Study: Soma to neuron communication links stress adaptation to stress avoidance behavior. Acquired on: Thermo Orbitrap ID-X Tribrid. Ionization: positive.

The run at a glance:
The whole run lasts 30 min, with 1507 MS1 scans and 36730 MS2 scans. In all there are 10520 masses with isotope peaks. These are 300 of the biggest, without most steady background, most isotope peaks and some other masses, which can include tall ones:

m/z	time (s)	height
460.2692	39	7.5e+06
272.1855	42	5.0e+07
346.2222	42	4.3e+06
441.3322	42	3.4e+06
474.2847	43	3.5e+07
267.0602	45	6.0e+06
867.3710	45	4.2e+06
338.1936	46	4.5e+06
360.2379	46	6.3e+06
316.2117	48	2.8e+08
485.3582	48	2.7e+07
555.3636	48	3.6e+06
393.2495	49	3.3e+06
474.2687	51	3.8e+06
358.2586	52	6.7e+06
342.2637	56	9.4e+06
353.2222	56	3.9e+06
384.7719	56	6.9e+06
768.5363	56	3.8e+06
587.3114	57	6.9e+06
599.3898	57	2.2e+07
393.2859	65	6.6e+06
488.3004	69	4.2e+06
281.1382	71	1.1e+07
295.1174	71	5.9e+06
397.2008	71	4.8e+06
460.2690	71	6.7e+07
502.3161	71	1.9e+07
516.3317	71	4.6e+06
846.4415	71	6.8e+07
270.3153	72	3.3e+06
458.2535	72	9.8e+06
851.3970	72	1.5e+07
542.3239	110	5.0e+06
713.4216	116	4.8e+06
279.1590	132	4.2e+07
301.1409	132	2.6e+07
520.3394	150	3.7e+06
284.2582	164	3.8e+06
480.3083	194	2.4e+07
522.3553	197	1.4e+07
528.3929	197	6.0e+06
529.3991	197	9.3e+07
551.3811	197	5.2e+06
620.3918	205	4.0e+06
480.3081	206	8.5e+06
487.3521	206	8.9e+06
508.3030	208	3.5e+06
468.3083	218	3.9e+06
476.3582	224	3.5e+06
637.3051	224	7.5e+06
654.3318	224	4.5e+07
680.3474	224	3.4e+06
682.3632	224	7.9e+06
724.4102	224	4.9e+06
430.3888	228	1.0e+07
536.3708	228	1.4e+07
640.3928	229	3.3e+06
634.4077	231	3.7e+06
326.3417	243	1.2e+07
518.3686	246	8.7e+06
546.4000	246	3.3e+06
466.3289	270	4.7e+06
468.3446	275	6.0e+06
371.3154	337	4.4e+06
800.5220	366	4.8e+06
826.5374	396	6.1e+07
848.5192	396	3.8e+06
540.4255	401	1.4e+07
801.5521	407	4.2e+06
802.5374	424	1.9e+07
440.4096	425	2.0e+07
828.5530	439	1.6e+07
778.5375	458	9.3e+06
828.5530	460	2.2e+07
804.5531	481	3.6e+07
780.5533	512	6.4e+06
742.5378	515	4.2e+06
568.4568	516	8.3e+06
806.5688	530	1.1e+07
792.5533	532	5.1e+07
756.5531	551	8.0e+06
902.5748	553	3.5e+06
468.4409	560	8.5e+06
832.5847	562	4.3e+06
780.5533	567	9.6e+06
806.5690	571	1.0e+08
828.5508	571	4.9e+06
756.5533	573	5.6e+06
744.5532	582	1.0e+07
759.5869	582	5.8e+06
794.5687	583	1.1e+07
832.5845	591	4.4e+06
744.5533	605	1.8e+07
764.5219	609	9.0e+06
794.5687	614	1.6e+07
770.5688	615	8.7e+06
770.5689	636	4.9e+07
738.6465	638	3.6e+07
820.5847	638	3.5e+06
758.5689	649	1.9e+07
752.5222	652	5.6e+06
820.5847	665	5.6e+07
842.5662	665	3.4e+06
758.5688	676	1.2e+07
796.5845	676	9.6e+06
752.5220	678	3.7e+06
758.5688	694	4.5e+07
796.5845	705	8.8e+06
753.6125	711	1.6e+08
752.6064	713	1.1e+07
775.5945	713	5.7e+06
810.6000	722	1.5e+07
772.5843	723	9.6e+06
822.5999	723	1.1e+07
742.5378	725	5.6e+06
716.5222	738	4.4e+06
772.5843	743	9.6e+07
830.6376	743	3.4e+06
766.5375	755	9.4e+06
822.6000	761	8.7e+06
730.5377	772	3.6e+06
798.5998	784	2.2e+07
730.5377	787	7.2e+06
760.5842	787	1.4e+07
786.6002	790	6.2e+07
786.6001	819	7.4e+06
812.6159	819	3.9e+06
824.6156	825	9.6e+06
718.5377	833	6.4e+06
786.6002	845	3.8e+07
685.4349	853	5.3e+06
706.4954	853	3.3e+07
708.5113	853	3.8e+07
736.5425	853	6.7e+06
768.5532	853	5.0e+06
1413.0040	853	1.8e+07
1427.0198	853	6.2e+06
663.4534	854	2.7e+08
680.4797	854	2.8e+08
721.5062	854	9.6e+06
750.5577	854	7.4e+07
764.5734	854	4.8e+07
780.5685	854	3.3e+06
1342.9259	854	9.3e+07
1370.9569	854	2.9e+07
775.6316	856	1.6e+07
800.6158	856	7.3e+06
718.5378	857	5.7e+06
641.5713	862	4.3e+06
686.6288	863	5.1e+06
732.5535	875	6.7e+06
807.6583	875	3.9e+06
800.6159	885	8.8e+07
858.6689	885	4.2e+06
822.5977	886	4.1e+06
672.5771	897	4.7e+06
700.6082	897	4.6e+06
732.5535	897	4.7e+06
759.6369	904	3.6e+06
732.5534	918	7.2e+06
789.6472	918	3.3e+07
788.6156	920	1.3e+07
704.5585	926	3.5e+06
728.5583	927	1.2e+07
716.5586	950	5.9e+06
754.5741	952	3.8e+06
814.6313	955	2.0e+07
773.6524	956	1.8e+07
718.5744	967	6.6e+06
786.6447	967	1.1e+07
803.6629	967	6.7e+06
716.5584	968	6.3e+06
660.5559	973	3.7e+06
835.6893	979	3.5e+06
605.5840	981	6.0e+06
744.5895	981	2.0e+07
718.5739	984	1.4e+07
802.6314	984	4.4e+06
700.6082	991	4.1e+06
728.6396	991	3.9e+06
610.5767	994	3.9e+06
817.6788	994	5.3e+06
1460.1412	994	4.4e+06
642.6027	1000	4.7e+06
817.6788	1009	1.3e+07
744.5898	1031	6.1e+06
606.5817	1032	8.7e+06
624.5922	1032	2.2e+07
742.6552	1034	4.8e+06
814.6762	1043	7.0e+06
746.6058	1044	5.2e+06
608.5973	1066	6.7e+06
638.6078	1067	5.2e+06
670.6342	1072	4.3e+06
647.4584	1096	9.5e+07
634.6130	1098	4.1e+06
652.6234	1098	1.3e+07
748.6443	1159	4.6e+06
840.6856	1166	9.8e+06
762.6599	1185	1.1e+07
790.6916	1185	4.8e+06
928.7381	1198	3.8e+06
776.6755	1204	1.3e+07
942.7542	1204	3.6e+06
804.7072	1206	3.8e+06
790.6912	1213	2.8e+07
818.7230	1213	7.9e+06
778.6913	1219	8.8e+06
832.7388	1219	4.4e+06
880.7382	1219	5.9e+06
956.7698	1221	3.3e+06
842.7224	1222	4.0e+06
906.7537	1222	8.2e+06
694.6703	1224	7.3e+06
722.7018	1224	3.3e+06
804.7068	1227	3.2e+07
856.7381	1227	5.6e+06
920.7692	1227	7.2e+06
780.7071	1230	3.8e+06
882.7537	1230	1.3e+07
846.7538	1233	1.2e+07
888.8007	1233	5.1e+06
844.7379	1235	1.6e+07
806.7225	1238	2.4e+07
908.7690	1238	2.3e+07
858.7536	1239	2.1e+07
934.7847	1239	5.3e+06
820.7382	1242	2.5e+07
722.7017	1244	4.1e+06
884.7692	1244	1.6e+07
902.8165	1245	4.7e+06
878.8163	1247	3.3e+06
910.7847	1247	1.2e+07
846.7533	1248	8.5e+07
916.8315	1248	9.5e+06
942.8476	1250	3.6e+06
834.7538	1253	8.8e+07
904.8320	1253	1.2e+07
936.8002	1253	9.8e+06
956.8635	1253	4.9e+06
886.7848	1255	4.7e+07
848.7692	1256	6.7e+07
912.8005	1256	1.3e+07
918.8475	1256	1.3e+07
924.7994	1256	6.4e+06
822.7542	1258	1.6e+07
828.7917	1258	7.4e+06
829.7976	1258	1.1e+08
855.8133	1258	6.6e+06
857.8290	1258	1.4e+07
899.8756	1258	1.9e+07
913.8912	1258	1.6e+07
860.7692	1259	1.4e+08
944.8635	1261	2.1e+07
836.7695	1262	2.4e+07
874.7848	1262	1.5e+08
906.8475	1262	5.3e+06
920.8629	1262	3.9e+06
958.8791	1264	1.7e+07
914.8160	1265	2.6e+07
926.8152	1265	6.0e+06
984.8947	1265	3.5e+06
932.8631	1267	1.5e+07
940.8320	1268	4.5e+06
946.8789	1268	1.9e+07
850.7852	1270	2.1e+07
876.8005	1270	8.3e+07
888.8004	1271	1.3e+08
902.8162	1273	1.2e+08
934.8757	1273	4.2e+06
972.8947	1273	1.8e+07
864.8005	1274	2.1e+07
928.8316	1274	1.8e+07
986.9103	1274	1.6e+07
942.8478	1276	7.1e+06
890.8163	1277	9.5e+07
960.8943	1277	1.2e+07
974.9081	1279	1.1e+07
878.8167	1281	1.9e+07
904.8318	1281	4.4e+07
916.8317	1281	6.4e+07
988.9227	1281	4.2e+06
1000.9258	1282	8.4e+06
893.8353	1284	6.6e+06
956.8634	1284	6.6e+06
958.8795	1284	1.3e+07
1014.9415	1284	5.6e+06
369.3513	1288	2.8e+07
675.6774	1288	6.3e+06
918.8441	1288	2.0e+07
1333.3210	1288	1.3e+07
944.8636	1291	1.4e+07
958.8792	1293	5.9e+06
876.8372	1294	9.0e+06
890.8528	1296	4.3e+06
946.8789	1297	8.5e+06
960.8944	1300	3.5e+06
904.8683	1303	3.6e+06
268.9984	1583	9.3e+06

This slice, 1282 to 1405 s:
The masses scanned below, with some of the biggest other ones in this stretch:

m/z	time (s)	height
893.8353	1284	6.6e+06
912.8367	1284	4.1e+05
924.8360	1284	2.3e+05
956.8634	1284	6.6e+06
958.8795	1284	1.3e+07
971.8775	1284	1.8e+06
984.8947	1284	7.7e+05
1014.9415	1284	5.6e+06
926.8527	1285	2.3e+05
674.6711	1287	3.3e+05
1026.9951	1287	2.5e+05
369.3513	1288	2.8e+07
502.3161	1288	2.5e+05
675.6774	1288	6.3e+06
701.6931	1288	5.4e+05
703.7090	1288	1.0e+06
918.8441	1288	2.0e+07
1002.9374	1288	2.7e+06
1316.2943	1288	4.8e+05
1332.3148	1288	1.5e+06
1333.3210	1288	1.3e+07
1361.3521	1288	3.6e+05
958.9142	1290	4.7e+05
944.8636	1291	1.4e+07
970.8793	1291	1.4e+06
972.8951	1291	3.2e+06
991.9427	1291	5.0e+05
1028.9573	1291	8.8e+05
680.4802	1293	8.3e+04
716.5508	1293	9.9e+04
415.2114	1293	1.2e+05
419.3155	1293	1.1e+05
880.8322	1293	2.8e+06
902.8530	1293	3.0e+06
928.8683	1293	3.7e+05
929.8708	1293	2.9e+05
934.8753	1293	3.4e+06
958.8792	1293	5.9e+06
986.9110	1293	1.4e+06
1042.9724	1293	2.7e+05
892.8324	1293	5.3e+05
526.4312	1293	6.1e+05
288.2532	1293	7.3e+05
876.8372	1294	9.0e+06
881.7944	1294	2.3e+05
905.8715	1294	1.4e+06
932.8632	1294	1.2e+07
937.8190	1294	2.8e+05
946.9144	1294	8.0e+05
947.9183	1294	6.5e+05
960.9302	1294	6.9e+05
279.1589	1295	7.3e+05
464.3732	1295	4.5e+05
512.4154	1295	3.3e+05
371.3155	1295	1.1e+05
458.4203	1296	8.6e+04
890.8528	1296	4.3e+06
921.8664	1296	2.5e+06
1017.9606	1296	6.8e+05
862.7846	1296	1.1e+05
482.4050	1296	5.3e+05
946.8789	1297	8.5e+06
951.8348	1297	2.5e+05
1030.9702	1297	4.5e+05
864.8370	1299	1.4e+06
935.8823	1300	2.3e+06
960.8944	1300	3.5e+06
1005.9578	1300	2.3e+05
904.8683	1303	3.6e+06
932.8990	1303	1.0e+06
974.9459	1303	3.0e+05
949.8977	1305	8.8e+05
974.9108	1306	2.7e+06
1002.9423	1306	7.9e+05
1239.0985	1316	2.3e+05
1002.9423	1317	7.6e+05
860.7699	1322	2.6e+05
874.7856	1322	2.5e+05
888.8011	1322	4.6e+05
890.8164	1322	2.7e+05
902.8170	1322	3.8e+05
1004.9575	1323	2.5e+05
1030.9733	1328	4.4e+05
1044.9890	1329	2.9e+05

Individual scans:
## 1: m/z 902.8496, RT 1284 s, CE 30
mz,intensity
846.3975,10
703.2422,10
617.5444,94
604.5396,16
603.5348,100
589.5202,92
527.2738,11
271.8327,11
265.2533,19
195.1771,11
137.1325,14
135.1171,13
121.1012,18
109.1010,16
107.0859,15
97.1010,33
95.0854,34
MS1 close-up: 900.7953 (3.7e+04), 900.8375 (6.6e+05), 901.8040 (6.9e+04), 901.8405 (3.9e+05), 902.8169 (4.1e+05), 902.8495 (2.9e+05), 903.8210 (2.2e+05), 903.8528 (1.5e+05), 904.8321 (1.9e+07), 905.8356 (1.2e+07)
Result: Ion formula C58H112NO5+; adduct and structure open. This scan alone may not settle the call. The spectrum may be mixed.

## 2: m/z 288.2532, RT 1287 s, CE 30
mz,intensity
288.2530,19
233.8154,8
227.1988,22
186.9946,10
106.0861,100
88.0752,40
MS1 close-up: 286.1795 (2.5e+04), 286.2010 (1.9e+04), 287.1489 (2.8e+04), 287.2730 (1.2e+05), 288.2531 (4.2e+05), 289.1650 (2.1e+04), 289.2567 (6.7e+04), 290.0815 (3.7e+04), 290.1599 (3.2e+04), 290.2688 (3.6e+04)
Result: [M+H]+ of C16H33NO3: Lauryl diethanolamide, CCCCCCCCCCCC(=O)N(CCO)CCO, or an isomer much like it. Estimated probability 0.99.
Ranked candidates for C16H33NO3 [M+H]+: 0.16 Lauryl diethanolamide, CCCCCCCCCCCC(=O)N(CCO)CCO | 0.84 something else
Peak formulas, by exact mass: 88.0752 = C4H10NO+ | 106.0861 = C4H12NO2+ (C12H22O lost) | 288.2530 = C16H34NO3+ (precursor)

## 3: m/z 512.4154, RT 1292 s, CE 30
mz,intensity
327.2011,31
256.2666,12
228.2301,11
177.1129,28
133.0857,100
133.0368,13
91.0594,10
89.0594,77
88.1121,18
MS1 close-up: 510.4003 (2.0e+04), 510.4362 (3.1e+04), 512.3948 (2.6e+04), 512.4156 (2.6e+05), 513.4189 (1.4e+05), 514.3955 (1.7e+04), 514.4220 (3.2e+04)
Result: C26H58NO8+; most likely C26H54O8 as [M+NH4]+. No structure assigned. Estimated probability 0.94.
Peak formulas, by exact mass: 89.0594 = C4H9O2+ | 133.0857 = C6H13O3+ | 327.2011 = C14H31O8+ (C12H27N lost)

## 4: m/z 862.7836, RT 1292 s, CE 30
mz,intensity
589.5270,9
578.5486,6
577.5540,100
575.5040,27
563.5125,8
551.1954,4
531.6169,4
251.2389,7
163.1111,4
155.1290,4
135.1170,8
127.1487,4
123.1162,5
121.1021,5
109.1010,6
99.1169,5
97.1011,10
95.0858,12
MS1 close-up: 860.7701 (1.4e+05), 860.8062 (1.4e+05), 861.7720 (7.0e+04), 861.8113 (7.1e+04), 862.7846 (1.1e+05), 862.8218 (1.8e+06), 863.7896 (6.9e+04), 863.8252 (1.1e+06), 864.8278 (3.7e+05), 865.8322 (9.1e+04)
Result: Ion formula probably C54H104NO6+. The spectrum may be mixed.
Peak formulas, by exact mass: 95.0858 = C7H11+ | 97.1011 = C7H13+ | 99.1169 = C7H15+ | 109.1010 = C8H13+ | 123.1162 = C9H15+ | 127.1487 = C9H19+ | 135.1170 = C10H15+ | 575.5040 = C37H67O4+ | 577.5540 = C38H73O3+ | 578.5486 = C37H72NO3+

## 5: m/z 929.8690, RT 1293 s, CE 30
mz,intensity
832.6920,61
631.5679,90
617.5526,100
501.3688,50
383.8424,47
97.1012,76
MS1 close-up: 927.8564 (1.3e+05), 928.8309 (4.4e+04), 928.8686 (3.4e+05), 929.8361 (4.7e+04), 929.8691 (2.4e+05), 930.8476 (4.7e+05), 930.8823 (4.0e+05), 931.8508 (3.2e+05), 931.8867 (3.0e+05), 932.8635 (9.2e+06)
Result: Ion formula probably C60H114NO5+. The selected precursor is its M+1 isotope peak.

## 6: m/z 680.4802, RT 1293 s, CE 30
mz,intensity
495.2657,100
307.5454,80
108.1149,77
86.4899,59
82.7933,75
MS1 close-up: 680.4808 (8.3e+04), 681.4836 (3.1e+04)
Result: Ion formula C42H67NO4P+; adduct and structure open. This ion alone may not settle the call. Much of the strong signal is not assigned to this ion.

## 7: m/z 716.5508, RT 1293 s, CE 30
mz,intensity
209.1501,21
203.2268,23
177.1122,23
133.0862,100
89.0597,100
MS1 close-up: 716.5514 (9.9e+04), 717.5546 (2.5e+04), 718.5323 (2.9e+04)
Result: C36H78NO12+; most likely C36H74O12 as [M+NH4]+. No structure assigned. Estimated probability 0.72.
Peak formulas, by exact mass: 89.0597 = C4H9O2+ | 133.0862 = C6H13O3+ | 177.1122 = C8H17O4+

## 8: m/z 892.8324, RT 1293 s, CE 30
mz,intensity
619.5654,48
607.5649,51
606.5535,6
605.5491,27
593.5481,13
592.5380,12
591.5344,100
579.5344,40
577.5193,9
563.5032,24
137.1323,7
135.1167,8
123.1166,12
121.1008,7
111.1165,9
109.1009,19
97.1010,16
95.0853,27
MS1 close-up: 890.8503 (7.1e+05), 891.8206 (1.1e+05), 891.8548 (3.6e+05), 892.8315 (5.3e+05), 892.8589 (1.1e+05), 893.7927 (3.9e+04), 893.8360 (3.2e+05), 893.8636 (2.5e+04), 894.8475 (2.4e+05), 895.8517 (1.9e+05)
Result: [M+NH4]+ of TG 53:1, C56H106O6 (rule-based lipid annotation).
Peak formulas, by exact mass: 95.0853 = C7H11+ | 97.1010 = C7H13+ | 109.1009 = C8H13+ | 111.1165 = C8H15+ | 121.1008 = C9H13+ | 123.1166 = C9H15+ | 135.1167 = C10H15+ | 137.1323 = C10H17+ | 563.5032 = C36H67O4+ | 577.5193 = C37H69O4+ | 579.5344 = C37H71O4+ | 591.5344 = C38H71O4+ | 593.5481 = C38H73O4+ | 605.5491 = C39H73O4+ | 607.5649 = C39H75O4+ | 619.5654 = C40H75O4+

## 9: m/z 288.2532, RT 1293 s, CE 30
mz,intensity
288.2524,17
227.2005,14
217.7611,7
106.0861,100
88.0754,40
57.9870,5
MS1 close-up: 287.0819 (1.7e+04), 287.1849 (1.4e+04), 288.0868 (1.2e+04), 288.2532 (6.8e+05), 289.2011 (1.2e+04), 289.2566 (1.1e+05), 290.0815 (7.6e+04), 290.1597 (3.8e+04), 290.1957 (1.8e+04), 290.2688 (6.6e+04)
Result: [M+H]+ of C16H33NO3: Lauryl diethanolamide, CCCCCCCCCCCC(=O)N(CCO)CCO, or an isomer much like it. Estimated probability 0.99. Class: Fatty Acyls.
Ranked candidates for C16H33NO3 [M+H]+: 0.16 Lauryl diethanolamide, CCCCCCCCCCCC(=O)N(CCO)CCO | 0.84 something else
Peak formulas, by exact mass: 88.0754 = C4H10NO+ | 106.0861 = C4H12NO2+ (C12H22O lost) | 227.2005 = C14H27O2+ (C2H7NO lost) | 288.2524 = C16H34NO3+ (precursor)

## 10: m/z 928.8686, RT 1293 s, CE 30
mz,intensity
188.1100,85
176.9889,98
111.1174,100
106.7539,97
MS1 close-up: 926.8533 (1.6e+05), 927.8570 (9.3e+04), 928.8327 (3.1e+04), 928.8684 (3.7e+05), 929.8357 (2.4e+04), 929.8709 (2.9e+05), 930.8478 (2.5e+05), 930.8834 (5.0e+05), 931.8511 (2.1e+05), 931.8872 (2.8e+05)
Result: Ion formula probably C60H114NO5+. This scan alone may not settle the call. Much of the strong signal is not assigned to this ion.

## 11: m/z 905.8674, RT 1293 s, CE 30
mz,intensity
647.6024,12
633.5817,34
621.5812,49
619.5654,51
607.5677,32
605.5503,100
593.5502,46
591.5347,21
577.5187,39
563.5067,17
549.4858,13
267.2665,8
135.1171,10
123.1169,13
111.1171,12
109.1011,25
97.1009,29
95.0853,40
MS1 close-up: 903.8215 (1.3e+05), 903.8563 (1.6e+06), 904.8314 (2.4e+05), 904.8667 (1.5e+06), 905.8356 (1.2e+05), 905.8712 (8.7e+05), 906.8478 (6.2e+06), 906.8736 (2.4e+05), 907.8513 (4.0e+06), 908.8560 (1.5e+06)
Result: Low-mass fragments fit 135.1171 C10H15+, 123.1169 C9H15+, 109.1011 C8H13+, 97.1009 C7H13+, 95.0853 C7H11+. No confident formula. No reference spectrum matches.

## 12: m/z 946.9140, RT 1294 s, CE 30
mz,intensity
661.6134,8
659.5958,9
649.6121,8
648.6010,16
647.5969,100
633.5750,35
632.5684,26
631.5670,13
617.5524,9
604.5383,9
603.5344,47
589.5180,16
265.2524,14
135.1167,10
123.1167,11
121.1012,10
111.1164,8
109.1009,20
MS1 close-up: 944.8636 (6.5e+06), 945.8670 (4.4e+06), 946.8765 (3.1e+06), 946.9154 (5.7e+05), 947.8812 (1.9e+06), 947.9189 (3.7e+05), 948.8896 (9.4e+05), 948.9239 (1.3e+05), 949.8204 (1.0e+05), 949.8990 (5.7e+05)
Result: Ion formula probably C61H120NO5+. This ion alone may not settle the call. The spectrum may be mixed.

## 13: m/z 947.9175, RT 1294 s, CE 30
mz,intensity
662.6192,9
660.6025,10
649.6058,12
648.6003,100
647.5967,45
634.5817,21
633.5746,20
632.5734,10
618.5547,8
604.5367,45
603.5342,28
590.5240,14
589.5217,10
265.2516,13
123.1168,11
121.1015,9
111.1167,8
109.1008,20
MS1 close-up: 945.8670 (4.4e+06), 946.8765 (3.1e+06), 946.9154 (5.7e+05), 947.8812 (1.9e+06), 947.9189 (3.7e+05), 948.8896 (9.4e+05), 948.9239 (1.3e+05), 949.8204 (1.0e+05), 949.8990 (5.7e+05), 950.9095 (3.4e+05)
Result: Low-mass fragments fit 123.1168 C9H15+, 111.1167 C8H15+, 109.1008 C8H13+. No confident formula. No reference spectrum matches. The spectrum may be mixed.

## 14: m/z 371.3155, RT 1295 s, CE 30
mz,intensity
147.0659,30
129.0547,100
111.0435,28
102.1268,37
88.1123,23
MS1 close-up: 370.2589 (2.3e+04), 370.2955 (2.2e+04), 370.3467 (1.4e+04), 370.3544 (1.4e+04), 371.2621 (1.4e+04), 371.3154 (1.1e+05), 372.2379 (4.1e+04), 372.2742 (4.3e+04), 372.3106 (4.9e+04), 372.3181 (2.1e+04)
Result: Ion formula C22H43O4+; adduct and structure open. Estimated probability 0.97.
Peak formulas, by exact mass: 111.0435 = C6H7O2+ | 129.0547 = C6H9O3+ | 147.0659 = C6H11O4+

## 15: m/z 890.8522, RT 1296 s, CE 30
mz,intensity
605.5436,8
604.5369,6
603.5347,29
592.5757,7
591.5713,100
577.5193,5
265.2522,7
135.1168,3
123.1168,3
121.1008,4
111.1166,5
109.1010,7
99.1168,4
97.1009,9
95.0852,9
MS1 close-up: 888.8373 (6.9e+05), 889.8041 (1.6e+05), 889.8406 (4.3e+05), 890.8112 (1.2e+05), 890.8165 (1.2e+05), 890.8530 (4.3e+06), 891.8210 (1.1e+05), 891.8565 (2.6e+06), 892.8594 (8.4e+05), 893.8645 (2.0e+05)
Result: Ion formula probably C57H112NO5+.
Peak formulas, by exact mass: 95.0852 = C7H11+ | 97.1009 = C7H13+ | 109.1010 = C8H13+ | 111.1166 = C8H15+ | 265.2522 = C18H33O+ | 577.5193 = C37H69O4+ | 591.5713 = C39H75O3+

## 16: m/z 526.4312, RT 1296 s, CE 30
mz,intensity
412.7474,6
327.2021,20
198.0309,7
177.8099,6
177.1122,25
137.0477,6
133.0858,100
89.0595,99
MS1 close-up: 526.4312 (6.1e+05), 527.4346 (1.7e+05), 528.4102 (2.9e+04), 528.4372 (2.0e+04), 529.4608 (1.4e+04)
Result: C27H60NO8+; most likely C27H56O8 as [M+NH4]+. No structure assigned. Estimated probability 0.97.
Ranked candidates for C27H56O8 [M+NH4]+: 0.19 CCCCCCCCCCCCCOCCOCCOCCOCCOCCOCCOCCO | 0.10 CCCCCCCCCCCC(C)OCCOCCOCCOCCOCCOCCOCCO (in silico) | 0.71 something else

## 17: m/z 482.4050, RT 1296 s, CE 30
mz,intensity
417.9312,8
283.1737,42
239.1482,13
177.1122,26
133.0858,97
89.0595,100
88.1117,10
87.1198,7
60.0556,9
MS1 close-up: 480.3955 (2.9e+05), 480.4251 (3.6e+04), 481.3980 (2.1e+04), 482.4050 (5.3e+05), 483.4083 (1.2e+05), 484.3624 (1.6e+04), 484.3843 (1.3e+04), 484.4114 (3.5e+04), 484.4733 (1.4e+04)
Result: C25H56NO7+; most likely C25H52O7 as [M+NH4]+. No structure assigned. Estimated probability 0.93.
Ranked candidates for C25H52O7 [M+NH4]+: 0.28 CCCCCCCCCCCCCOCCOCCOCCOCCOCCOCCO | 0.06 CCCCCCCCCCCC(C)OCCOCCOCCOCCOCCOCCO (in silico) | 0.66 something else
Peak formulas, by exact mass: 239.1482 = C10H23O6+ | 283.1737 = C12H27O7+ (C13H29N lost)

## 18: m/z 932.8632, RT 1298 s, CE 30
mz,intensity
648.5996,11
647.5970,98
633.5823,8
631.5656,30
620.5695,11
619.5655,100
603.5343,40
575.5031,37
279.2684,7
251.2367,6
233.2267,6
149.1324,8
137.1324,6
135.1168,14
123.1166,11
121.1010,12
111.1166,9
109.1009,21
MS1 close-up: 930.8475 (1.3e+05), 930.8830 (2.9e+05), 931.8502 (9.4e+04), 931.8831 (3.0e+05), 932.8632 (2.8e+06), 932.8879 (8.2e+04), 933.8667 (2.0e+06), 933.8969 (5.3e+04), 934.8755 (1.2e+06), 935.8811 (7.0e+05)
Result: Level 3: TG 56:2 | C59H110O6 | [M+NH4]+.
Peak formulas, by exact mass: 109.1009 = C8H13+ | 111.1166 = C8H15+ | 121.1010 = C9H13+ | 123.1166 = C9H15+ | 135.1168 = C10H15+ | 137.1324 = C10H17+ | 149.1324 = C11H17+ | 233.2267 = C17H29+ | 251.2367 = C17H31O+ | 279.2684 = C19H35O+ | 575.5031 = C37H67O4+ | 603.5343 = C39H71O4+ | 619.5655 = C40H75O4+ | 631.5656 = C41H75O4+ | 633.5823 = C41H77O4+ | 647.5970 = C42H79O4+

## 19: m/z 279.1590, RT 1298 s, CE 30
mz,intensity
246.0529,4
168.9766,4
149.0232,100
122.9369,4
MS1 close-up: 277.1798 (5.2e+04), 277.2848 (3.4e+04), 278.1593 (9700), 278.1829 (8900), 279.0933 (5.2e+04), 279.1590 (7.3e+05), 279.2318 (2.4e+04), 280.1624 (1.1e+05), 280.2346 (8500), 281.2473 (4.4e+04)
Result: Ion formula C16H23O4+; adduct and structure open. Estimated probability 1.00.
Ranked candidates for C16H22O4 [M+H]+: 0.26 Dibutyl phthalate, CCCCOC(=O)c1ccccc1C(=O)OCCCC | 0.05 Diisobutyl phthalate, CC(C)COC(=O)c1ccccc1C(=O)OCC(C)C | 0.04 Octyl hydrogen phthalate, CCCCCCCCOC(=O)c1ccccc1C(=O)O | 0.65 something else
Peak formulas, by exact mass: 149.0232 = C8H5O3+ (C8H18O lost)

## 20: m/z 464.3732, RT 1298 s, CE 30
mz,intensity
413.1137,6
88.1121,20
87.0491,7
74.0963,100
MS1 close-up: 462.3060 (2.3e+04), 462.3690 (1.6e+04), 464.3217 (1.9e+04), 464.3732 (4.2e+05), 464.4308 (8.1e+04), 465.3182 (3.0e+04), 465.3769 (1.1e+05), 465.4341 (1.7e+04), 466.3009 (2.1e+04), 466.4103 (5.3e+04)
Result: Ion formula C28H50NO4+; adduct and structure open. Estimated probability 0.93.
Peak formulas, by exact mass: 74.0963 = C4H12N+ | 88.1121 = C5H14N+

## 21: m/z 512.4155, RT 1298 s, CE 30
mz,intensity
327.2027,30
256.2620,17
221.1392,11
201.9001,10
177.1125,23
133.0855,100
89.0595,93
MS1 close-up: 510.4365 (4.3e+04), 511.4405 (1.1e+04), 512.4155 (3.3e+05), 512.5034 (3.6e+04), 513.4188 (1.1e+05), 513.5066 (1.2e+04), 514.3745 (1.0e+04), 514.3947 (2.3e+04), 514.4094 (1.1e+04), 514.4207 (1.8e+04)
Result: C26H58NO8+; most likely C26H54O8 as [M+NH4]+. No structure assigned. Estimated probability 0.95. Class: Organooxygen compounds.
Peak formulas, by exact mass: 89.0595 = C4H9O2+ | 133.0855 = C6H13O3+ | 177.1125 = C8H17O4+

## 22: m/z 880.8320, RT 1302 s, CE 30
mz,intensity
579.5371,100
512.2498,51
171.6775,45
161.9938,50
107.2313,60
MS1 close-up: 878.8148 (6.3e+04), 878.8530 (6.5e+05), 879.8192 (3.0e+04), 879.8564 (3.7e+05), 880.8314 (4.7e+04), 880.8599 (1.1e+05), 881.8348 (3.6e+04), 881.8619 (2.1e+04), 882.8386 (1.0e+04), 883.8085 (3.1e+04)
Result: Ion formula probably C55H110NO6+. Much of the strong signal is not assigned to this ion. The spectrum may be mixed.

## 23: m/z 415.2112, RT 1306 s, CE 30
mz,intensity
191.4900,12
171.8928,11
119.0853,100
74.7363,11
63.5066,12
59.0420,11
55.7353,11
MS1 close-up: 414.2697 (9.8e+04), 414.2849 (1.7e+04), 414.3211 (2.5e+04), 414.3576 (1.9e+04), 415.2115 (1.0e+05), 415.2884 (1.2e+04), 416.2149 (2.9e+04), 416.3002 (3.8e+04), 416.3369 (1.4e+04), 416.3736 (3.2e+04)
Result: Ion formula probably C24H31O6+. Estimated probability 0.89.
Ranked candidates: 0.26 Schizandrin, COc1cc2c(c(OC)c1OC)-c1c(cc(OC)c(OC)c1OC)CC(C)(O)C(C)C2 as [M+H-H2O]+ | 0.05 Dimethyldibenzylidene sorbitol, Cc1ccc(C2OC3COC(c4ccc(C)c(C)c4)OC3C(C(O)CO)O2)cc1C as [M+H]+ | 0.69 something else
Peak formulas, by exact mass: 119.0853 = C9H11+

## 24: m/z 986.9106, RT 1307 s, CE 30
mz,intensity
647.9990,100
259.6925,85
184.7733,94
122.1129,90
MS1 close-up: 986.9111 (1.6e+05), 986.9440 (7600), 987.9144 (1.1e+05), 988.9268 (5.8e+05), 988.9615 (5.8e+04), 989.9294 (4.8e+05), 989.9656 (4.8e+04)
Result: Ion formula C63H120NO6+; adduct and structure open. This scan alone may not settle the call. Much of the strong signal is not assigned to this ion.

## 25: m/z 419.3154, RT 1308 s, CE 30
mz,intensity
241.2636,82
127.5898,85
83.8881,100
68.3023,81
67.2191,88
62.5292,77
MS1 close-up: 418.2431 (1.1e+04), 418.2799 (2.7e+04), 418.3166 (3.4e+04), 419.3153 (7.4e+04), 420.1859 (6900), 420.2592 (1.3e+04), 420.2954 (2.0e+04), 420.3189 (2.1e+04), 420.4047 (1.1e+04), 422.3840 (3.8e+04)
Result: Ion formula C26H43O4+; adduct and structure open. This scan alone may not settle the call. Much of the strong signal is not assigned to this ion.

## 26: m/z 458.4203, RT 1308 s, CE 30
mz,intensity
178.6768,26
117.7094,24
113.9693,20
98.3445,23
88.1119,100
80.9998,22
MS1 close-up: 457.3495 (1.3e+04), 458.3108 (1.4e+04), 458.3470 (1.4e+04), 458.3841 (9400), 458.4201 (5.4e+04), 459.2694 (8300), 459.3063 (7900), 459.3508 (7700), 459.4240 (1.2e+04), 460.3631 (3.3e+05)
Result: Ion formula probably C27H56NO4+. This scan alone may not settle the call. Much of the strong signal is not assigned to this ion.

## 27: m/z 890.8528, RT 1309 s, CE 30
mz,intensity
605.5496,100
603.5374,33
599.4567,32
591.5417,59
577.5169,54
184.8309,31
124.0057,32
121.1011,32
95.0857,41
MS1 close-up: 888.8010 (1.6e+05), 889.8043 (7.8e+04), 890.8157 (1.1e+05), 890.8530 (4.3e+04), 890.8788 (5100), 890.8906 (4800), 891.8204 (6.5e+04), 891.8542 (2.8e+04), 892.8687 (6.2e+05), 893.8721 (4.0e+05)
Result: Ion formula probably C57H112NO5+. This scan alone may not settle the call. Estimated probability 0.69. The spectrum may be mixed.
Peak formulas, by exact mass: 95.0857 = C7H11+ | 121.1011 = C9H13+ | 577.5169 = C37H69O4+ | 605.5496 = C39H73O4+

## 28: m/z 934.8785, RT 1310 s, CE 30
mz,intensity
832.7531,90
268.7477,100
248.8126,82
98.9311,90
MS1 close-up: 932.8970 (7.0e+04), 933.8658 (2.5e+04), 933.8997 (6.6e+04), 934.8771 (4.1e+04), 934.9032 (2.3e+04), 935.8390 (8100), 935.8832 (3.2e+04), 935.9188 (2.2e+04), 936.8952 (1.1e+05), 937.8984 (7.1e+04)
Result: Ion formula probably C59H116NO6+. This scan alone may not settle the call. Much of the strong signal is not assigned to this ion.

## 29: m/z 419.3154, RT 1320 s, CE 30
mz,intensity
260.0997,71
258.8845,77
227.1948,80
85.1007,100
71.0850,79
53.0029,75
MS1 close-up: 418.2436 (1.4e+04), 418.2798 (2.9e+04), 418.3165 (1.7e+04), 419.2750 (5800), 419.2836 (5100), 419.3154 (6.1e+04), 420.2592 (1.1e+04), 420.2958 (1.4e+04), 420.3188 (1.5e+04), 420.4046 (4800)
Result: Ion formula C26H43O4+; adduct and structure open. Estimated probability 0.99.
Ranked candidates for C26H42O4 [M+H]+: 0.26 Diisononyl phthalate, CC(C)CCCCCCOC(=O)c1ccccc1C(=O)OCCCCCCC(C)C | 0.04 bis(2,3-dimethylheptan-2-yl) benzene-1,2-dicarboxylate, CCCCC(C)C(C)(C)OC(=O)c1ccccc1C(=O)OC(C)(C)C(C)CCCC | 0.04 Bis(3,5,5-trimethylhexyl) phthalate, CC(CCOC(=O)c1ccccc1C(=O)OCCC(C)CC(C)(C)C)CC(C)(C)C | 0.66 something else
Peak formulas, by exact mass: 53.0029 = C3HO+ | 71.0850 = C5H11+ | 85.1007 = C6H13+

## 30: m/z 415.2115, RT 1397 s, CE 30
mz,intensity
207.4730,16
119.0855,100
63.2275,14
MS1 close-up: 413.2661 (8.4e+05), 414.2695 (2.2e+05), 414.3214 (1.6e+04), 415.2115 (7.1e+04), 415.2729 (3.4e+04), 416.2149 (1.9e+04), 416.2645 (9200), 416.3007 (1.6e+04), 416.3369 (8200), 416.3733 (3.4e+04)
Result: Ion formula probably C24H31O6+. This scan alone may not settle the call. Estimated probability 0.88.
Ranked candidates: 0.21 Schizandrin, COc1cc2c(c(OC)c1OC)-c1c(cc(OC)c(OC)c1OC)CC(C)(O)C(C)C2 as [M+H-H2O]+ | 0.04 Dimethyldibenzylidene sorbitol, Cc1ccc(C2OC3COC(c4ccc(C)c(C)c4)OC3C(C(O)CO)O2)cc1C as [M+H]+ | 0.03 CCc1ccc(C2OC3COC(c4ccc(CC)cc4)OC3C(C(O)CO)O2)cc1 as [M+H]+ | 0.72 something else
Peak formulas, by exact mass: 119.0855 = C9H11+

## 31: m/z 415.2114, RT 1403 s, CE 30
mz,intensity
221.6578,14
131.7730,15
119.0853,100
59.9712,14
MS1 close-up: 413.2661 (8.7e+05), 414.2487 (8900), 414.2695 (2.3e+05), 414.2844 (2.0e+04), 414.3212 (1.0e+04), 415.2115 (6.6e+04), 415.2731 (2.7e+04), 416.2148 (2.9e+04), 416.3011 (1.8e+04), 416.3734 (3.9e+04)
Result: Ion formula probably C24H31O6+. This scan alone may not settle the call. Estimated probability 0.88.
Ranked candidates: 0.21 Schizandrin, COc1cc2c(c(OC)c1OC)-c1c(cc(OC)c(OC)c1OC)CC(C)(O)C(C)C2 as [M+H-H2O]+ | 0.04 Dimethyldibenzylidene sorbitol, Cc1ccc(C2OC3COC(c4ccc(C)c(C)c4)OC3C(C(O)CO)O2)cc1C as [M+H]+ | 0.03 CCc1ccc(C2OC3COC(c4ccc(CC)cc4)OC3C(C(O)CO)O2)cc1 as [M+H]+ | 0.72 something else
Peak formulas, by exact mass: 119.0853 = C9H11+

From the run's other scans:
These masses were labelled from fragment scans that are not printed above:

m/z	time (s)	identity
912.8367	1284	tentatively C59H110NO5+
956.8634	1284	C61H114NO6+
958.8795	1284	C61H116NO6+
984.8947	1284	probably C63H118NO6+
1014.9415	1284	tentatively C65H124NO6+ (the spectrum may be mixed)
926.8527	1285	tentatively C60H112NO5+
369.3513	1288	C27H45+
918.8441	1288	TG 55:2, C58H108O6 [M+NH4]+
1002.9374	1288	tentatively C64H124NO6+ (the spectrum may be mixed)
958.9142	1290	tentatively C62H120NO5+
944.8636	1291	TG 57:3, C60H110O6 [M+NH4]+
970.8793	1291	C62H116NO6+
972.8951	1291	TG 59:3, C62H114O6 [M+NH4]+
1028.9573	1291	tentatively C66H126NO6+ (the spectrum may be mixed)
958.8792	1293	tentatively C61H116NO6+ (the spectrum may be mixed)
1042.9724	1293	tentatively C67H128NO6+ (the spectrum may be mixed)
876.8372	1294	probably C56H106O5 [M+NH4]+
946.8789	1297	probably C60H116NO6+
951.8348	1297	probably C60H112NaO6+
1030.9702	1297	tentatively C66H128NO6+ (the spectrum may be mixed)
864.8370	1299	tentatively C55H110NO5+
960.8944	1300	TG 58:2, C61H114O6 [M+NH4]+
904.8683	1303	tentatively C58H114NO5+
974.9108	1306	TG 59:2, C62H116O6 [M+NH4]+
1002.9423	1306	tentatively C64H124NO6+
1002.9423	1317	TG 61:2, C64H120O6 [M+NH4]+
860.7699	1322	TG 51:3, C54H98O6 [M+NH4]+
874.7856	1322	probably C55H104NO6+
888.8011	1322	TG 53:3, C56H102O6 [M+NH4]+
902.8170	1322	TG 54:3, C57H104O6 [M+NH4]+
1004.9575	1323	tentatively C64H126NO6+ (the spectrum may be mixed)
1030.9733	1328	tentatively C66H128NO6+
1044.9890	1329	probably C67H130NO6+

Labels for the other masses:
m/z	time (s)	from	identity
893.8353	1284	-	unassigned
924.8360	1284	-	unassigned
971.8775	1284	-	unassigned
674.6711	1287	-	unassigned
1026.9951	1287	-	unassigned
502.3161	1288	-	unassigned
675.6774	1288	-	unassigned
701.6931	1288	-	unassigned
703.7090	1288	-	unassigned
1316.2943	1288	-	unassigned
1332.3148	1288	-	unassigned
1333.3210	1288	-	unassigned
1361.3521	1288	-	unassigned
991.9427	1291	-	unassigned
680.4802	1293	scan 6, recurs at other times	probably C42H67NO4P+ (the spectrum may be mixed) (perhaps background, or a peak's tail)
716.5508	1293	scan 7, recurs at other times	probably C36H74O12 [M+NH4]+ (perhaps background, or a peak's tail)
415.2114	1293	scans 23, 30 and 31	tentatively C24H31O6+
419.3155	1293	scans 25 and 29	probably C26H43O4+ (the spectrum may be mixed)
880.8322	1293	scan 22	tentatively C55H110NO6+ (the spectrum may be mixed)
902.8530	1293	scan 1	probably C58H112NO5+ (the spectrum may be mixed)
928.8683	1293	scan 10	tentatively C60H114NO5+ (the spectrum may be mixed)
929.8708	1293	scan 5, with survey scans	probably an isotope peak of 928.8683
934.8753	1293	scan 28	tentatively C59H116NO6+ (the spectrum may be mixed)
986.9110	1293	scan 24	probably C63H120NO6+ (the spectrum may be mixed)
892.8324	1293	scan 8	TG 53:1, C56H106O6 [M+NH4]+
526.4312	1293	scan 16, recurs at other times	probably C27H56O8 [M+NH4]+ (perhaps background, or a peak's tail)
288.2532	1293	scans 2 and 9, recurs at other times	Lauryl diethanolamide or an isomer, C16H33NO3 [M+H]+, usually a lab contaminant (perhaps background, or a peak's tail)
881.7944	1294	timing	probably [M+Na]+ of the molecule that gives 876.8372 (C56H106O5)
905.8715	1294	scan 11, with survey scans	probably an isotope peak of 904.8667
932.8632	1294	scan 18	TG 56:2, C59H110O6 [M+NH4]+
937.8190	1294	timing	probably [M+Na]+ of the molecule that gives 932.8632 (TG 56:2)
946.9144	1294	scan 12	tentatively C61H120NO5+ (the spectrum may be mixed)
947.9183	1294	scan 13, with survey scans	probably an isotope peak of 946.9144
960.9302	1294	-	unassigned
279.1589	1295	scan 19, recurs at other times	C16H23O4+ (perhaps background, or a peak's tail)
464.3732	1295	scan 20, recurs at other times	C28H50NO4+ (perhaps background, or a peak's tail)
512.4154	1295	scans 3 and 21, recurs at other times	probably C26H54O8 [M+NH4]+ (perhaps background, or a peak's tail)
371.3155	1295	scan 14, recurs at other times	C22H43O4+ (perhaps background, or a peak's tail)
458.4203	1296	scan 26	tentatively C27H56NO4+ (the spectrum may be mixed)
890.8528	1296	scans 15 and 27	tentatively C57H112NO5+
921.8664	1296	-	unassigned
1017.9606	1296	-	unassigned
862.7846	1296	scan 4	tentatively C54H104NO6+ (the spectrum may be mixed)
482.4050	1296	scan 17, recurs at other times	probably C25H52O7 [M+NH4]+ (perhaps background, or a peak's tail)
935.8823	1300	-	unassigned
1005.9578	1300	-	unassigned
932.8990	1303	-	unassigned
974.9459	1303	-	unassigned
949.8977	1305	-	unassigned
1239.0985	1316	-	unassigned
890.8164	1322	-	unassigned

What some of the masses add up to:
- At 1294 s, 2 masses probably come from one molecule, TG 56:2 (C59H110O6): 932.8632 [M+NH4]+ and 937.8190 [M+Na]+.
- At 1294 s, 2 masses probably come from one molecule, C56H106O5: 876.8372 [M+NH4]+ and 881.7944 [M+Na]+.